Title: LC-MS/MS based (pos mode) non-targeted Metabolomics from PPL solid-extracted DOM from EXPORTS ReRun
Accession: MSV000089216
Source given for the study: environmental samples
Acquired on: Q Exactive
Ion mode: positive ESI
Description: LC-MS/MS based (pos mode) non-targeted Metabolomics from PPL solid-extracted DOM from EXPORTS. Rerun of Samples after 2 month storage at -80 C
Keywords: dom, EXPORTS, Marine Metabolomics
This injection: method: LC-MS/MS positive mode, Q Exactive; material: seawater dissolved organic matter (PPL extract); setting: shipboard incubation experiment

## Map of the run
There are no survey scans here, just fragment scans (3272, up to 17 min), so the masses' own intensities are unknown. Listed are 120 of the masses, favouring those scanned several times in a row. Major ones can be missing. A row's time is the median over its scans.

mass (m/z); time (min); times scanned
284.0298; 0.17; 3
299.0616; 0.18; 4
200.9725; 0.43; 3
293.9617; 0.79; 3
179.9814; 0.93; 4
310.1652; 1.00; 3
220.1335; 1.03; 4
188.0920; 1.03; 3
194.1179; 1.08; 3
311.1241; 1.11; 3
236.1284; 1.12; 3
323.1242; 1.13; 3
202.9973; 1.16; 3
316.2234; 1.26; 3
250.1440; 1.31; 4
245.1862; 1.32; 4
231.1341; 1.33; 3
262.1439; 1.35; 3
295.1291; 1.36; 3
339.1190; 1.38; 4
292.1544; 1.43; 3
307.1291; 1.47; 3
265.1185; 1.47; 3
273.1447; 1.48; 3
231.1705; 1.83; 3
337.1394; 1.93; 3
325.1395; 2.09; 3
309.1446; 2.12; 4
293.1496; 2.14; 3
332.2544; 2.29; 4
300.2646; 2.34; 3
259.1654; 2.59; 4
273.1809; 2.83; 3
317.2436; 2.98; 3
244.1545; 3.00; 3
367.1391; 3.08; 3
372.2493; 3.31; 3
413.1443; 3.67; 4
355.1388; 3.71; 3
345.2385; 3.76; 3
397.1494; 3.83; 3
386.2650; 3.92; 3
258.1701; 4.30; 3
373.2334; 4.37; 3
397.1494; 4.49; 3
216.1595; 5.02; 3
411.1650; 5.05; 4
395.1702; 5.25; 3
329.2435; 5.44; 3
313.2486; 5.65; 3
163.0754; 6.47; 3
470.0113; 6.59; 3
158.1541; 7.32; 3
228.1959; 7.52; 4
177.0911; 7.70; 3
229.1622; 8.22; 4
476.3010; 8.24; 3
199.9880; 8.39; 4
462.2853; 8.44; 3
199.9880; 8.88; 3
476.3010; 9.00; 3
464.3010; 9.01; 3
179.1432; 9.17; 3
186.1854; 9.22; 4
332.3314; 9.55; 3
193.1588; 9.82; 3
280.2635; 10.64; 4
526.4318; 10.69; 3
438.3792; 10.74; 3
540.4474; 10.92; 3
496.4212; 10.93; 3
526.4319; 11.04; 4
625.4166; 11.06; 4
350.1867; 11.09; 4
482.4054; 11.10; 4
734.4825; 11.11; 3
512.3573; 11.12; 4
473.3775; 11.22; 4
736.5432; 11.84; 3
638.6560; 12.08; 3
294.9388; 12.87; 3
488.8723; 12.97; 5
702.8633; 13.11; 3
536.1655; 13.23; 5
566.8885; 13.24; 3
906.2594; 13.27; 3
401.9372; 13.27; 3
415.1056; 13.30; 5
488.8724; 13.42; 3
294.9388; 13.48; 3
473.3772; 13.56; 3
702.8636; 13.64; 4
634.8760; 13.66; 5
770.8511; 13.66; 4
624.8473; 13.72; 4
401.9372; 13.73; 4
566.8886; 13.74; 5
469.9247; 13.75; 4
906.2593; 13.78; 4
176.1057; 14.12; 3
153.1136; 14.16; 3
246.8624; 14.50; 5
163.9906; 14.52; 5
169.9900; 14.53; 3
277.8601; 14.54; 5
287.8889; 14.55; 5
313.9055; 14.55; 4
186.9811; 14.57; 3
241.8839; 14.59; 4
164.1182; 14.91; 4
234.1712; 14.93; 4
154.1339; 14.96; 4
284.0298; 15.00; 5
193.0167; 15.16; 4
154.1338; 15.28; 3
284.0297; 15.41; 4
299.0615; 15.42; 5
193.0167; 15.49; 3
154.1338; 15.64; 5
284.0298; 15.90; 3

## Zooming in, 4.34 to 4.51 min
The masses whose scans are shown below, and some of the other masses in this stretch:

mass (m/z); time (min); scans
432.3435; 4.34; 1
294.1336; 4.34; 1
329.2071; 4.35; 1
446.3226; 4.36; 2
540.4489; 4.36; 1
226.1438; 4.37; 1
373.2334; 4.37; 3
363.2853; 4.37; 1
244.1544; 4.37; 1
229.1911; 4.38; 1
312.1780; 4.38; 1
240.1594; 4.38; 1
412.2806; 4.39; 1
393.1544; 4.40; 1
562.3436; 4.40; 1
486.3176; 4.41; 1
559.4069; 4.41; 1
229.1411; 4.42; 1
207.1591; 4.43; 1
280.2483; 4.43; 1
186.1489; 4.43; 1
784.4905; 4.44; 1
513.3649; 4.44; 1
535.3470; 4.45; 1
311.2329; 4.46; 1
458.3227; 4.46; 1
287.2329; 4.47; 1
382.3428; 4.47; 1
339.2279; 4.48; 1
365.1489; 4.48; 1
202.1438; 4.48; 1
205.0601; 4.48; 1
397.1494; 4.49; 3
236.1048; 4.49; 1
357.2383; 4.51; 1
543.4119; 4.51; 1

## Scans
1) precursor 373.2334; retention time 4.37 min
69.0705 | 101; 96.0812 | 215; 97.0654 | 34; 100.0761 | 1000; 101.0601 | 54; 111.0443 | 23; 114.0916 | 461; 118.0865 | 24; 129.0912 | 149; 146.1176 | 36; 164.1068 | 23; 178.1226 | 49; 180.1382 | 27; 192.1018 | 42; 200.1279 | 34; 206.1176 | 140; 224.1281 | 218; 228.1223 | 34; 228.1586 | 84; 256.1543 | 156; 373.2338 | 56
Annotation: [M+H]+ of C18H32N2O6; a weak lead is O=C(O)CCCCNC(=O)CCCCCCC(=O)NCCCCC(=O)O or something close to it. (p = 0.52).
Peak assignments:
- m/z 69.0705 C5H9+
- m/z 96.0812 C6H10N+
- m/z 100.0761 C5H10NO+
- m/z 101.0601 C5H9O2+
- m/z 114.0916 C6H12NO+
- m/z 129.0912 C7H13O2+
- m/z 178.1226 C11H16NO+
- m/z 192.1018 C11H14NO2+
- m/z 224.1281 C12H18NO3+
- m/z 256.1543 C13H22NO4+
- m/z 373.2338 precursor

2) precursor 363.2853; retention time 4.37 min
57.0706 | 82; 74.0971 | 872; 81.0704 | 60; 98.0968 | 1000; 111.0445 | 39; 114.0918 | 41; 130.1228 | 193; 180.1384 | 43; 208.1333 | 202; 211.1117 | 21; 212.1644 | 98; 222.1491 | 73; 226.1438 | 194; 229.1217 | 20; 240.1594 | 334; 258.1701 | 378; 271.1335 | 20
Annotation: Tentative formulas, best first: C18H39N2O5+ 0.44. Small ions: 130.1228 C7H16NO+, 98.0968 C6H12N+, 81.0704 C6H9+, 74.0971 C4H12N+.

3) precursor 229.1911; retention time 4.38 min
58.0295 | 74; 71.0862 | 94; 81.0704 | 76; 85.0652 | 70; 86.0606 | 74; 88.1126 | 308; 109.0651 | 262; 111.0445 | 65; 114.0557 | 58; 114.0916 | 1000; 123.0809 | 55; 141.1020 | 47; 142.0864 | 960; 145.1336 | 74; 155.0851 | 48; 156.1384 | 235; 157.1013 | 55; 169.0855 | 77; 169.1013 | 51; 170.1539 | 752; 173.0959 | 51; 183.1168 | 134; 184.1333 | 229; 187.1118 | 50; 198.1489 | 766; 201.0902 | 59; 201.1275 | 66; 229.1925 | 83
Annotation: C12H25N2O2+; most likely C12H24N2O2 as [M+H]+. No structure assigned. (p = 0.99).
Peak assignments:
- m/z 58.0295 C2H4NO+
- m/z 71.0862 C5H11+
- m/z 81.0704 C6H9+
- m/z 85.0652 C5H9O+
- m/z 86.0606 C4H8NO+
- m/z 88.1126 C5H14N+
- m/z 109.0651 C7H9O+
- m/z 111.0445 C6H7O2+
- m/z 114.0557 C5H8NO2+
- m/z 114.0916 C6H12NO+
- m/z 123.0809 C8H11O+
- m/z 141.1020 C7H13N2O+
- m/z 142.0864 C7H12NO2+
- m/z 145.1336 C7H17N2O+
- m/z 156.1384 C9H18NO+
- m/z 170.1539 C10H20NO+
- m/z 184.1333 C10H18NO2+
- m/z 198.1489 C11H20NO2+
- m/z 229.1925 precursor

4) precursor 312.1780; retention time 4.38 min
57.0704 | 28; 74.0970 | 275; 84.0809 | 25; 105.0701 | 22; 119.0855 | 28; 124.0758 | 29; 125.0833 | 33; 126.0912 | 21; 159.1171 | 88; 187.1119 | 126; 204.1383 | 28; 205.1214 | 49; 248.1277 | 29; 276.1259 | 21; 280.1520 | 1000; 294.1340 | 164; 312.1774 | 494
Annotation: Mass differences fit CH4O to 280.1520. Small ions: 159.1171 C12H15+, 74.0970 C4H12N+.

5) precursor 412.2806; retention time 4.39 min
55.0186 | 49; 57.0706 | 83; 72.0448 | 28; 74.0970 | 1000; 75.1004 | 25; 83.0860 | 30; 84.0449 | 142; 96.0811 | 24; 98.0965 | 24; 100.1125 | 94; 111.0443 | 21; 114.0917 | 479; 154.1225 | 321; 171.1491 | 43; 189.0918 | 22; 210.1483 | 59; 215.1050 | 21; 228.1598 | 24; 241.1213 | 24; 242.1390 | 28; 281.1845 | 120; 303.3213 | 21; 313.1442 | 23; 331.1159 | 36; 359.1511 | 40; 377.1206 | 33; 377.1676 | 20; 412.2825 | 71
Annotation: Small ions: 114.0917 C6H12NO+, 100.1125 C6H14N+, 84.0449 C4H6NO+, 74.0970 C4H12N+.

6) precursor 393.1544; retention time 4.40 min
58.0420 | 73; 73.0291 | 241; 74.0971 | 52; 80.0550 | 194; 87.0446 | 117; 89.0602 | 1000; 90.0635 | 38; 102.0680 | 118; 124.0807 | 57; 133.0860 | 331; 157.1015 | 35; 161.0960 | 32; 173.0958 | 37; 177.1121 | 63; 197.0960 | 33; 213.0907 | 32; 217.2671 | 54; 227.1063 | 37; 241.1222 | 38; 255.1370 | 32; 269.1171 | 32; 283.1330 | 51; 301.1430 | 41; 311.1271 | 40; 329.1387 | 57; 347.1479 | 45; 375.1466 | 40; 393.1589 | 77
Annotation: C20H25O8+; most likely C20H24O8 as [M+H]+. No structure assigned. (p = 0.91).
Peak assignments:
- m/z 73.0291 C3H5O2+
- m/z 87.0446 C4H7O2+
- m/z 89.0602 C4H9O2+
- m/z 133.0860 C6H13O3+
- m/z 177.1121 C8H17O4+
- m/z 283.1330 C18H19O3+
- m/z 329.1387 C19H21O5+
- m/z 393.1589 precursor

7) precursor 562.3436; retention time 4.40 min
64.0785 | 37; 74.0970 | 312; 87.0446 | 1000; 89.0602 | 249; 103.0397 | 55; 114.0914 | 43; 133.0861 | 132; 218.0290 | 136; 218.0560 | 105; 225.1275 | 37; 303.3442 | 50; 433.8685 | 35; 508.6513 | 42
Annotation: Best ion formula, uncertain: C24H52NO13+. (p = 0.53).
Peak assignments:
- m/z 74.0970 C4H12N+
- m/z 87.0446 C4H7O2+
- m/z 89.0602 C4H9O2+
- m/z 103.0397 C4H7O3+
- m/z 114.0914 C6H12NO+
- m/z 133.0861 C6H13O3+

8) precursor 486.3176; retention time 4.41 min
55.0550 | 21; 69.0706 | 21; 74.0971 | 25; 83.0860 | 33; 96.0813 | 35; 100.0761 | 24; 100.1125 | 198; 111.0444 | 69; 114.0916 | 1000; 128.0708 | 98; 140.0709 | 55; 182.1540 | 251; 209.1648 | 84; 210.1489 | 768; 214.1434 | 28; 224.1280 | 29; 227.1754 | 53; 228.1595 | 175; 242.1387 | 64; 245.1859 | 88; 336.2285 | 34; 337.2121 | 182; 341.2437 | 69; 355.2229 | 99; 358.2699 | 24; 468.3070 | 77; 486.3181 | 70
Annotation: [M+H]+ of C24H43N3O7; a weak lead is O=C(O)CCCCCNC(=O)CCCCCNC(=O)CCCCCNC(=O)CCCCC(=O)O or something close to it. (p = 0.51). Class: Carboxylic acids and derivatives.
Possible structures for C24H43N3O7 [M+H]+ (probability):
- O=C(O)CCCCCNC(=O)CCCCCNC(=O)CCCCCNC(=O)CCCCC(=O)O, p=0.18
- something else, p=0.82
Peak assignments:
- m/z 100.1125 C6H14N+
- m/z 111.0444 C6H7O2+
- m/z 114.0916 C6H12NO+
- m/z 128.0708 C6H10NO2+
- m/z 140.0709 C7H10NO2+
- m/z 182.1540 C11H20NO+
- m/z 209.1648 C12H21N2O+
- m/z 210.1489 C12H20NO2+
- m/z 227.1754 C12H23N2O2+
- m/z 228.1595 C12H22NO3+
- m/z 242.1387 C12H20NO4+
- m/z 245.1859 C12H25N2O3+
- m/z 341.2437 C18H33N2O4+
- m/z 355.2229 C18H31N2O5+
- m/z 468.3070 C24H42N3O6+
- m/z 486.3181 precursor

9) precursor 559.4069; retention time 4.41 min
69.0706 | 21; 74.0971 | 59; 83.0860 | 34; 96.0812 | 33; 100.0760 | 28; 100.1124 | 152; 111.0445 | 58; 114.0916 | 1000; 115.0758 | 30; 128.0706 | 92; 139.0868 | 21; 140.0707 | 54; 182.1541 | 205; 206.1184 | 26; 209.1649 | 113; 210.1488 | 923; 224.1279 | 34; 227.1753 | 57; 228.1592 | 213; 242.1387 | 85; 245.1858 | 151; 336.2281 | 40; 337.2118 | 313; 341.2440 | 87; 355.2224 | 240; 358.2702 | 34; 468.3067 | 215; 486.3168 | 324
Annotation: C28H55N4O7+; most likely C28H51N3O7 as [M+NH4]+. No structure assigned. (p = 0.77).
Peak assignments:
- m/z 74.0971 C4H12N+
- m/z 100.1124 C6H14N+
- m/z 111.0445 C6H7O2+
- m/z 114.0916 C6H12NO+
- m/z 128.0706 C6H10NO2+
- m/z 140.0707 C7H10NO2+
- m/z 182.1541 C11H20NO+
- m/z 209.1649 C12H21N2O+
- m/z 210.1488 C12H20NO2+
- m/z 227.1753 C12H23N2O2+
- m/z 228.1592 C12H22NO3+
- m/z 242.1387 C12H20NO4+
- m/z 245.1858 C12H25N2O3+
- m/z 341.2440 C18H33N2O4+

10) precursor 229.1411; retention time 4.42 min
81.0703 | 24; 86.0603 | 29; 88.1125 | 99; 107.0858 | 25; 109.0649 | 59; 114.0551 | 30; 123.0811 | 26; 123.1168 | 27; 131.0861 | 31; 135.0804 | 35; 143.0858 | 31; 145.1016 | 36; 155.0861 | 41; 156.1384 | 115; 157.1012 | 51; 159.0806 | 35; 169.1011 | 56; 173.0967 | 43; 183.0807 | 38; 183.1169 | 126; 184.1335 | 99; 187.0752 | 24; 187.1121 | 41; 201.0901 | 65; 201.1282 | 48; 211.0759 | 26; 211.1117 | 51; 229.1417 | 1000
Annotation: The ion is C10H22NaO4+. Another ion of the same compound would help confirm this.

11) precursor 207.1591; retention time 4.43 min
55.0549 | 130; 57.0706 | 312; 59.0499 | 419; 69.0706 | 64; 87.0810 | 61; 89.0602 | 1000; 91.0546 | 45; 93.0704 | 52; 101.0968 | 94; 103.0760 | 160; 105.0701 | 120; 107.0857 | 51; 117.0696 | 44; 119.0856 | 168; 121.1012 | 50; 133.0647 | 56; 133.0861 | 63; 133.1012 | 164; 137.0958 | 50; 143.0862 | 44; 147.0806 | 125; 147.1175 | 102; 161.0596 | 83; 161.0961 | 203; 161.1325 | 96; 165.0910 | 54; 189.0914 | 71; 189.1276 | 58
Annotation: [M+H]+ of C10H22O4; probably Triethylene glycol monobutyl ether, CCCCOCCOCCOCCO or a near isomer. (p = 0.73).
Possible structures for C10H22O4 [M+H]+ (probability):
- Triethylene glycol monobutyl ether, CCCCOCCOCCOCCO, p=0.49
- something else, p=0.51
Peak assignments:
- m/z 55.0549 C4H7+
- m/z 57.0706 C4H9+
- m/z 59.0499 C3H7O+
- m/z 69.0706 C5H9+
- m/z 87.0810 C5H11O+
- m/z 89.0602 C4H9O2+
- m/z 91.0546 C7H7+
- m/z 93.0704 C7H9+
- m/z 101.0968 C6H13O+
- m/z 103.0760 C5H11O2+
- m/z 105.0701 C8H9+
- m/z 107.0857 C8H11+
- m/z 119.0856 C9H11+
- m/z 121.1012 C9H13+
- m/z 133.0861 C6H13O3+
- m/z 137.0958 C9H13O+

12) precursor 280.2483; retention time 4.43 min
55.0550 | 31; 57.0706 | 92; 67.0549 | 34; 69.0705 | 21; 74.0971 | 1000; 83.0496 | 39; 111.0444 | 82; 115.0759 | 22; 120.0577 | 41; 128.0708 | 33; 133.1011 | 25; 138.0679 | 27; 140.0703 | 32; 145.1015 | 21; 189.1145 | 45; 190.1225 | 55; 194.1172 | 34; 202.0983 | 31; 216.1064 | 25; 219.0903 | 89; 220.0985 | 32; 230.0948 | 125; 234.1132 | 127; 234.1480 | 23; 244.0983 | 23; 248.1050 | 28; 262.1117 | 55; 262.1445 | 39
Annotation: Best ion formula, uncertain: C14H34NO4+. Another ion of the same compound would help confirm this. (p = 0.61).
Peak assignments:
- m/z 57.0706 C4H9+
- m/z 74.0971 C4H12N+

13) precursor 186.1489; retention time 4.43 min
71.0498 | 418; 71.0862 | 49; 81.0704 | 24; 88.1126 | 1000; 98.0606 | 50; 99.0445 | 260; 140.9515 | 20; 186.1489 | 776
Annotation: The ion is C10H20NO2+. (p = 1.00).
Peak assignments:
- m/z 71.0498 C4H7O+
- m/z 71.0862 C5H11+
- m/z 88.1126 C5H14N+
- m/z 98.0606 C5H8NO+
- m/z 99.0445 C5H7O2+
- m/z 186.1489 precursor

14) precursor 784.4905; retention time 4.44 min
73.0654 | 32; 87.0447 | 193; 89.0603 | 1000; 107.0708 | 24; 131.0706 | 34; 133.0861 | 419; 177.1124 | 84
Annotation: [M+NH4]+ of C34H70O18, probably HO-PEG17-OH, OCCOCCOCCOCCOCCOCCOCCOCCOCCOCCOCCOCCOCCOCCOCCOCCOCCO. (p = 0.87). Class: Organooxygen compounds.
Possible structures for C34H70O18 [M+NH4]+ (probability):
- HO-PEG17-OH, OCCOCCOCCOCCOCCOCCOCCOCCOCCOCCOCCOCCOCCOCCOCCOCCOCCO, p=0.87
- something else, p=0.13
Peak assignments:
- m/z 87.0447 C4H7O2+
- m/z 89.0603 C4H9O2+
- m/z 133.0861 C6H13O3+
- m/z 177.1124 C8H17O4+

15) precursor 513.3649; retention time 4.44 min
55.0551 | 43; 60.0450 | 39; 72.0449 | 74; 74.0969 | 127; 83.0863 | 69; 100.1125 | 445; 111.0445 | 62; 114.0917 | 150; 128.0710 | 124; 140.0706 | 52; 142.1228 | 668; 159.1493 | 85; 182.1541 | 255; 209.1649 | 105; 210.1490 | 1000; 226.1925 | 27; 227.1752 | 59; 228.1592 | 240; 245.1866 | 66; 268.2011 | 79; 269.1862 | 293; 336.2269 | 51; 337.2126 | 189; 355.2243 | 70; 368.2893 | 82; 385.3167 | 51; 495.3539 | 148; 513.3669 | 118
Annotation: Best ion formula, uncertain: C26H49N4O6+. (p = 0.56).
Peak assignments:
- m/z 55.0551 C4H7+
- m/z 72.0449 C3H6NO+
- m/z 74.0969 C4H12N+
- m/z 83.0863 C6H11+
- m/z 100.1125 C6H14N+
- m/z 111.0445 C6H7O2+
- m/z 114.0917 C6H12NO+
- m/z 128.0710 C6H10NO2+
- m/z 140.0706 C7H10NO2+
- m/z 142.1228 C8H16NO+
- m/z 159.1493 C8H19N2O+
- m/z 182.1541 C11H20NO+
- m/z 209.1649 C12H21N2O+
- m/z 210.1490 C12H20NO2+
- m/z 227.1752 C12H23N2O2+
- m/z 245.1866 C12H25N2O3+
- m/z 269.1862 C14H25N2O3+
- m/z 337.2126 C18H29N2O4+
- m/z 355.2243 C18H31N2O5+
- m/z 513.3669 precursor

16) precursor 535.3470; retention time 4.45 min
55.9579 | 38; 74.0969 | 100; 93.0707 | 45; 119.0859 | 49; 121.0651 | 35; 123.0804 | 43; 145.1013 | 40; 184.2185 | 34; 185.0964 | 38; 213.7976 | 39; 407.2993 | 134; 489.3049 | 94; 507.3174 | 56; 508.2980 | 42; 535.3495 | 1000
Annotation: Best ion formula, uncertain: C26H48N4NaO6+. Another ion of the same compound would help confirm this. (p = 0.73).
Peak assignments:
- m/z 74.0969 C4H12N+
- m/z 93.0707 C7H9+
- m/z 119.0859 C9H11+
- m/z 121.0651 C8H9O+
- m/z 123.0804 C8H11O+
- m/z 145.1013 C11H13+
- m/z 185.0964 C13H13O+
- m/z 489.3049 C24H42N4NaO5+
- m/z 507.3174 C24H44N4NaO6+
- m/z 535.3495 precursor

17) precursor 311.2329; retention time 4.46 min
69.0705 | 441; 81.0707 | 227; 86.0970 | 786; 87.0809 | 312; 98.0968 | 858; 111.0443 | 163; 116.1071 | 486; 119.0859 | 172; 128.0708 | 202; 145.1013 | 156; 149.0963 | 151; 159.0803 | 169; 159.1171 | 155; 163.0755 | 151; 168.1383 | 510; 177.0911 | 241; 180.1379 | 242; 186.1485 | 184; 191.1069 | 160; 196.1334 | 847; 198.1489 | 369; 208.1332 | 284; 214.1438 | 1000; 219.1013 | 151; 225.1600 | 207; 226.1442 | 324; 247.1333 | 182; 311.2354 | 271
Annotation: Tentative formulas, best first: C17H31N2O3+ 0.66. Top candidate: [M+H]+ of C17H30N2O3. If C17H31N2O3+: peaks explained: 226.1442 C12H20NO3+, 225.1600 C12H21N2O2+, 214.1438 C11H20NO3+, 208.1332 C12H18NO2+, 198.1489 C11H20NO2+, 196.1334 C11H18NO2+, 186.1485 C10H20NO2+, 180.1379 C11H18NO+, 168.1383 C10H18NO+, 163.0755 C10H11O2+, 159.1171 C12H15+, 159.0803 C11H11O+, 149.0963 C10H13O+, 145.1013 C11H13+, 128.0708 C6H10NO2+, 119.0859 C9H11+, 116.1071 C6H14NO+, 111.0443 C6H7O2+, 98.0968 C6H12N+, 87.0809 C5H11O+, 86.0970 C5H12N+, 81.0707 C6H9+, 69.0705 C5H9+.

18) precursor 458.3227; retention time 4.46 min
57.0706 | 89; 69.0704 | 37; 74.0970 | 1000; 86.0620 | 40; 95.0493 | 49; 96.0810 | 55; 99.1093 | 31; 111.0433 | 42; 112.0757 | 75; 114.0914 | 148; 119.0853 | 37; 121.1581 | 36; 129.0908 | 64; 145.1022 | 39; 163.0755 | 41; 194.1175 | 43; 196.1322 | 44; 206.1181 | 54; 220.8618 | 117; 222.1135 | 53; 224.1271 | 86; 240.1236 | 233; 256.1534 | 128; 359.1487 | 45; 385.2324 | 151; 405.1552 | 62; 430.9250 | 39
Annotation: C23H44N3O6+; most likely C23H43N3O6 as [M+H]+. No structure assigned. This scan alone may not settle the call. (p = 0.88).
Peak assignments:
- m/z 57.0706 C4H9+
- m/z 74.0970 C4H12N+
- m/z 95.0493 C6H7O+
- m/z 96.0810 C6H10N+
- m/z 112.0757 C6H10NO+
- m/z 114.0914 C6H12NO+
- m/z 129.0908 C7H13O2+
- m/z 163.0755 C10H11O2+
- m/z 194.1175 C11H16NO2+
- m/z 206.1181 C12H16NO2+
- m/z 222.1135 C12H16NO3+
- m/z 240.1236 C12H18NO4+

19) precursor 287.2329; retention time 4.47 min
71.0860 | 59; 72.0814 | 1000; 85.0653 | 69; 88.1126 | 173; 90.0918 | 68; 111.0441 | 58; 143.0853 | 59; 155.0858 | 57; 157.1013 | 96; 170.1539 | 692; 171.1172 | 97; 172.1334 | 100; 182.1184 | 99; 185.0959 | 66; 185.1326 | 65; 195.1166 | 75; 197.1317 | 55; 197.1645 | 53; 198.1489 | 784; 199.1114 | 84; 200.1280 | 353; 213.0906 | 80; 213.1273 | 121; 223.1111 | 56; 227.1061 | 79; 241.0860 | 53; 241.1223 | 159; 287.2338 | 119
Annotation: C15H31N2O3+; most likely C15H30N2O3 as [M+H]+. No structure assigned. (p = 0.72).
Peak assignments:
- m/z 71.0860 C5H11+
- m/z 72.0814 C4H10N+
- m/z 85.0653 C5H9O+
- m/z 88.1126 C5H14N+
- m/z 90.0918 C4H12NO+
- m/z 111.0441 C6H7O2+
- m/z 143.0853 C11H11+
- m/z 155.0858 C12H11+
- m/z 157.1013 C12H13+
- m/z 170.1539 C10H20NO+
- m/z 172.1334 C9H18NO2+
- m/z 197.1645 C11H21N2O+
- m/z 198.1489 C11H20NO2+
- m/z 200.1280 C10H18NO3+
- m/z 287.2338 precursor

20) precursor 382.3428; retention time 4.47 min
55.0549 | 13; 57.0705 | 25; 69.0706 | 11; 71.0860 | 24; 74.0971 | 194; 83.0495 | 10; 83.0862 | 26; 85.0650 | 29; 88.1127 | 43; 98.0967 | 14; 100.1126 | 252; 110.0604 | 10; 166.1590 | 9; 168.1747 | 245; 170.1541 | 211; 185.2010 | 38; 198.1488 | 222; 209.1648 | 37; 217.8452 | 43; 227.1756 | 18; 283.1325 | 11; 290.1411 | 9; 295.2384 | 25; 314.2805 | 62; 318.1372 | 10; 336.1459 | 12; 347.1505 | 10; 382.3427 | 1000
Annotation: C22H44N3O2+; most likely C22H43N3O2 as [M+H]+. No structure assigned. (p = 0.73).
Peak assignments:
- m/z 55.0549 C4H7+
- m/z 57.0705 C4H9+
- m/z 69.0706 C5H9+
- m/z 71.0860 C5H11+
- m/z 74.0971 C4H12N+
- m/z 83.0862 C6H11+
- m/z 85.0650 C5H9O+
- m/z 88.1127 C5H14N+
- m/z 98.0967 C6H12N+
- m/z 100.1126 C6H14N+
- m/z 110.0604 C6H8NO+
- m/z 168.1747 C11H22N+
- m/z 170.1541 C10H20NO+
- m/z 185.2010 C11H25N2+
- m/z 198.1488 C11H20NO2+
- m/z 209.1648 C12H21N2O+
- m/z 227.1756 C12H23N2O2+
- m/z 295.2384 C17H31N2O2+
- m/z 314.2805 C17H36N3O2+
- m/z 382.3427 precursor

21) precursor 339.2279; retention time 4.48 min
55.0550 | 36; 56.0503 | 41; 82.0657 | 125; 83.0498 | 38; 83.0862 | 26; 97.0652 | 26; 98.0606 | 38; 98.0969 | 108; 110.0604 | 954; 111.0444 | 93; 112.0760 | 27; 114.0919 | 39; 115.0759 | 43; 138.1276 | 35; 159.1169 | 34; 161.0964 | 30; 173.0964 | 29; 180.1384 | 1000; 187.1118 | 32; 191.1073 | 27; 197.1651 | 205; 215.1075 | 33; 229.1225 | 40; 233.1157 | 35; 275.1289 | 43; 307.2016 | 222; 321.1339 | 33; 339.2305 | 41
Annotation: C18H31N2O4+; most likely C18H30N2O4 as [M+H]+. No structure assigned. (p = 0.86).
Peak assignments:
- m/z 56.0503 C3H6N+
- m/z 82.0657 C5H8N+
- m/z 98.0969 C6H12N+
- m/z 110.0604 C6H8NO+
- m/z 111.0444 C6H7O2+
- m/z 115.0759 C6H11O2+
- m/z 180.1384 C11H18NO+
- m/z 197.1651 C11H21N2O+
- m/z 229.1225 C15H17O2+
- m/z 307.2016 C17H27N2O3+
- m/z 339.2305 precursor

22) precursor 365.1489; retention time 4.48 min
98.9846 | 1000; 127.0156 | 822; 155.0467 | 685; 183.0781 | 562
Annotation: The ion is C12H31O8P2+. (p = 1.00). Class: Organic phosphoric acids and derivatives.
Peak assignments:
- m/z 98.9846 H4O4P+
- m/z 127.0156 C2H8O4P+
- m/z 155.0467 C4H12O4P+
- m/z 183.0781 C6H16O4P+

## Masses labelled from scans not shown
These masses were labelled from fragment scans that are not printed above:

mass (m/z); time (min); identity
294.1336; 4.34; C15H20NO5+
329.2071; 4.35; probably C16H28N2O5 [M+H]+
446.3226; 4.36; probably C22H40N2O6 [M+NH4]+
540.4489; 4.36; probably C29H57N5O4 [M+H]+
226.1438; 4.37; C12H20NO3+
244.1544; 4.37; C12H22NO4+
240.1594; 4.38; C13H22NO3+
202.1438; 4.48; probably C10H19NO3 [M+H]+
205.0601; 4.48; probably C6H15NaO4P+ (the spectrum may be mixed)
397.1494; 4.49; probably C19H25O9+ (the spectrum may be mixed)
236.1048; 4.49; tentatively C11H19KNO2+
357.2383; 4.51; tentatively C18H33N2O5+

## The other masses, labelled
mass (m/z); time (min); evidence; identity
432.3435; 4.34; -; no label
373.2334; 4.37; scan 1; tentatively O=C(O)CCCCNC(=O)CCCCCCC(=O)NCCCCC(=O)O or an isomer, C18H32N2O6 [M+H]+, usually a lab contaminant
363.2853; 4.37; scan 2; no label
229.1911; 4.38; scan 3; probably C12H24N2O2 [M+H]+
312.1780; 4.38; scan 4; no label
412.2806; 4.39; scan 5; no label
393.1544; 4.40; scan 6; probably C20H24O8 [M+H]+
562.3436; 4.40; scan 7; tentatively C24H52NO13+
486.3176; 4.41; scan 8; tentatively O=C(O)CCCCCNC(=O)CCCCCNC(=O)CCCCCNC(=O)CCCCC(=O)O or an isomer, C24H43N3O7 [M+H]+, usually a lab contaminant
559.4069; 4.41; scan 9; probably C28H51N3O7 [M+NH4]+
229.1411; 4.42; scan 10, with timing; probably [M+Na]+ of the molecule that gives 207.1591 (likely Triethylene glycol monobutyl ether or an isomer), usually a lab contaminant
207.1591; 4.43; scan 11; likely Triethylene glycol monobutyl ether or an isomer, C10H22O4 [M+H]+, usually a lab contaminant
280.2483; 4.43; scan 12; tentatively C14H34NO4+
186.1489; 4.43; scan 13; C10H20NO2+
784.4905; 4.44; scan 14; likely HO-PEG17-OH, C34H70O18 [M+NH4]+, usually a lab contaminant
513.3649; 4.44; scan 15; tentatively C26H49N4O6+
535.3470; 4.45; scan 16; tentatively C26H48N4NaO6+
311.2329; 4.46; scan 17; no label
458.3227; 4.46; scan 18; probably C23H43N3O6 [M+H]+
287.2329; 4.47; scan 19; probably C15H30N2O3 [M+H]+
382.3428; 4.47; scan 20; probably C22H43N3O2 [M+H]+
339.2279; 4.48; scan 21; probably C18H30N2O4 [M+H]+
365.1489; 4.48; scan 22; C12H31O8P2+
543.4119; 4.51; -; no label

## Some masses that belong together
- At 4.43 min, 2 masses probably come from one molecule, likely Triethylene glycol monobutyl ether or an isomer (C10H22O4), usually a lab contaminant: 207.1591 [M+H]+ and 229.1411 [M+Na]+.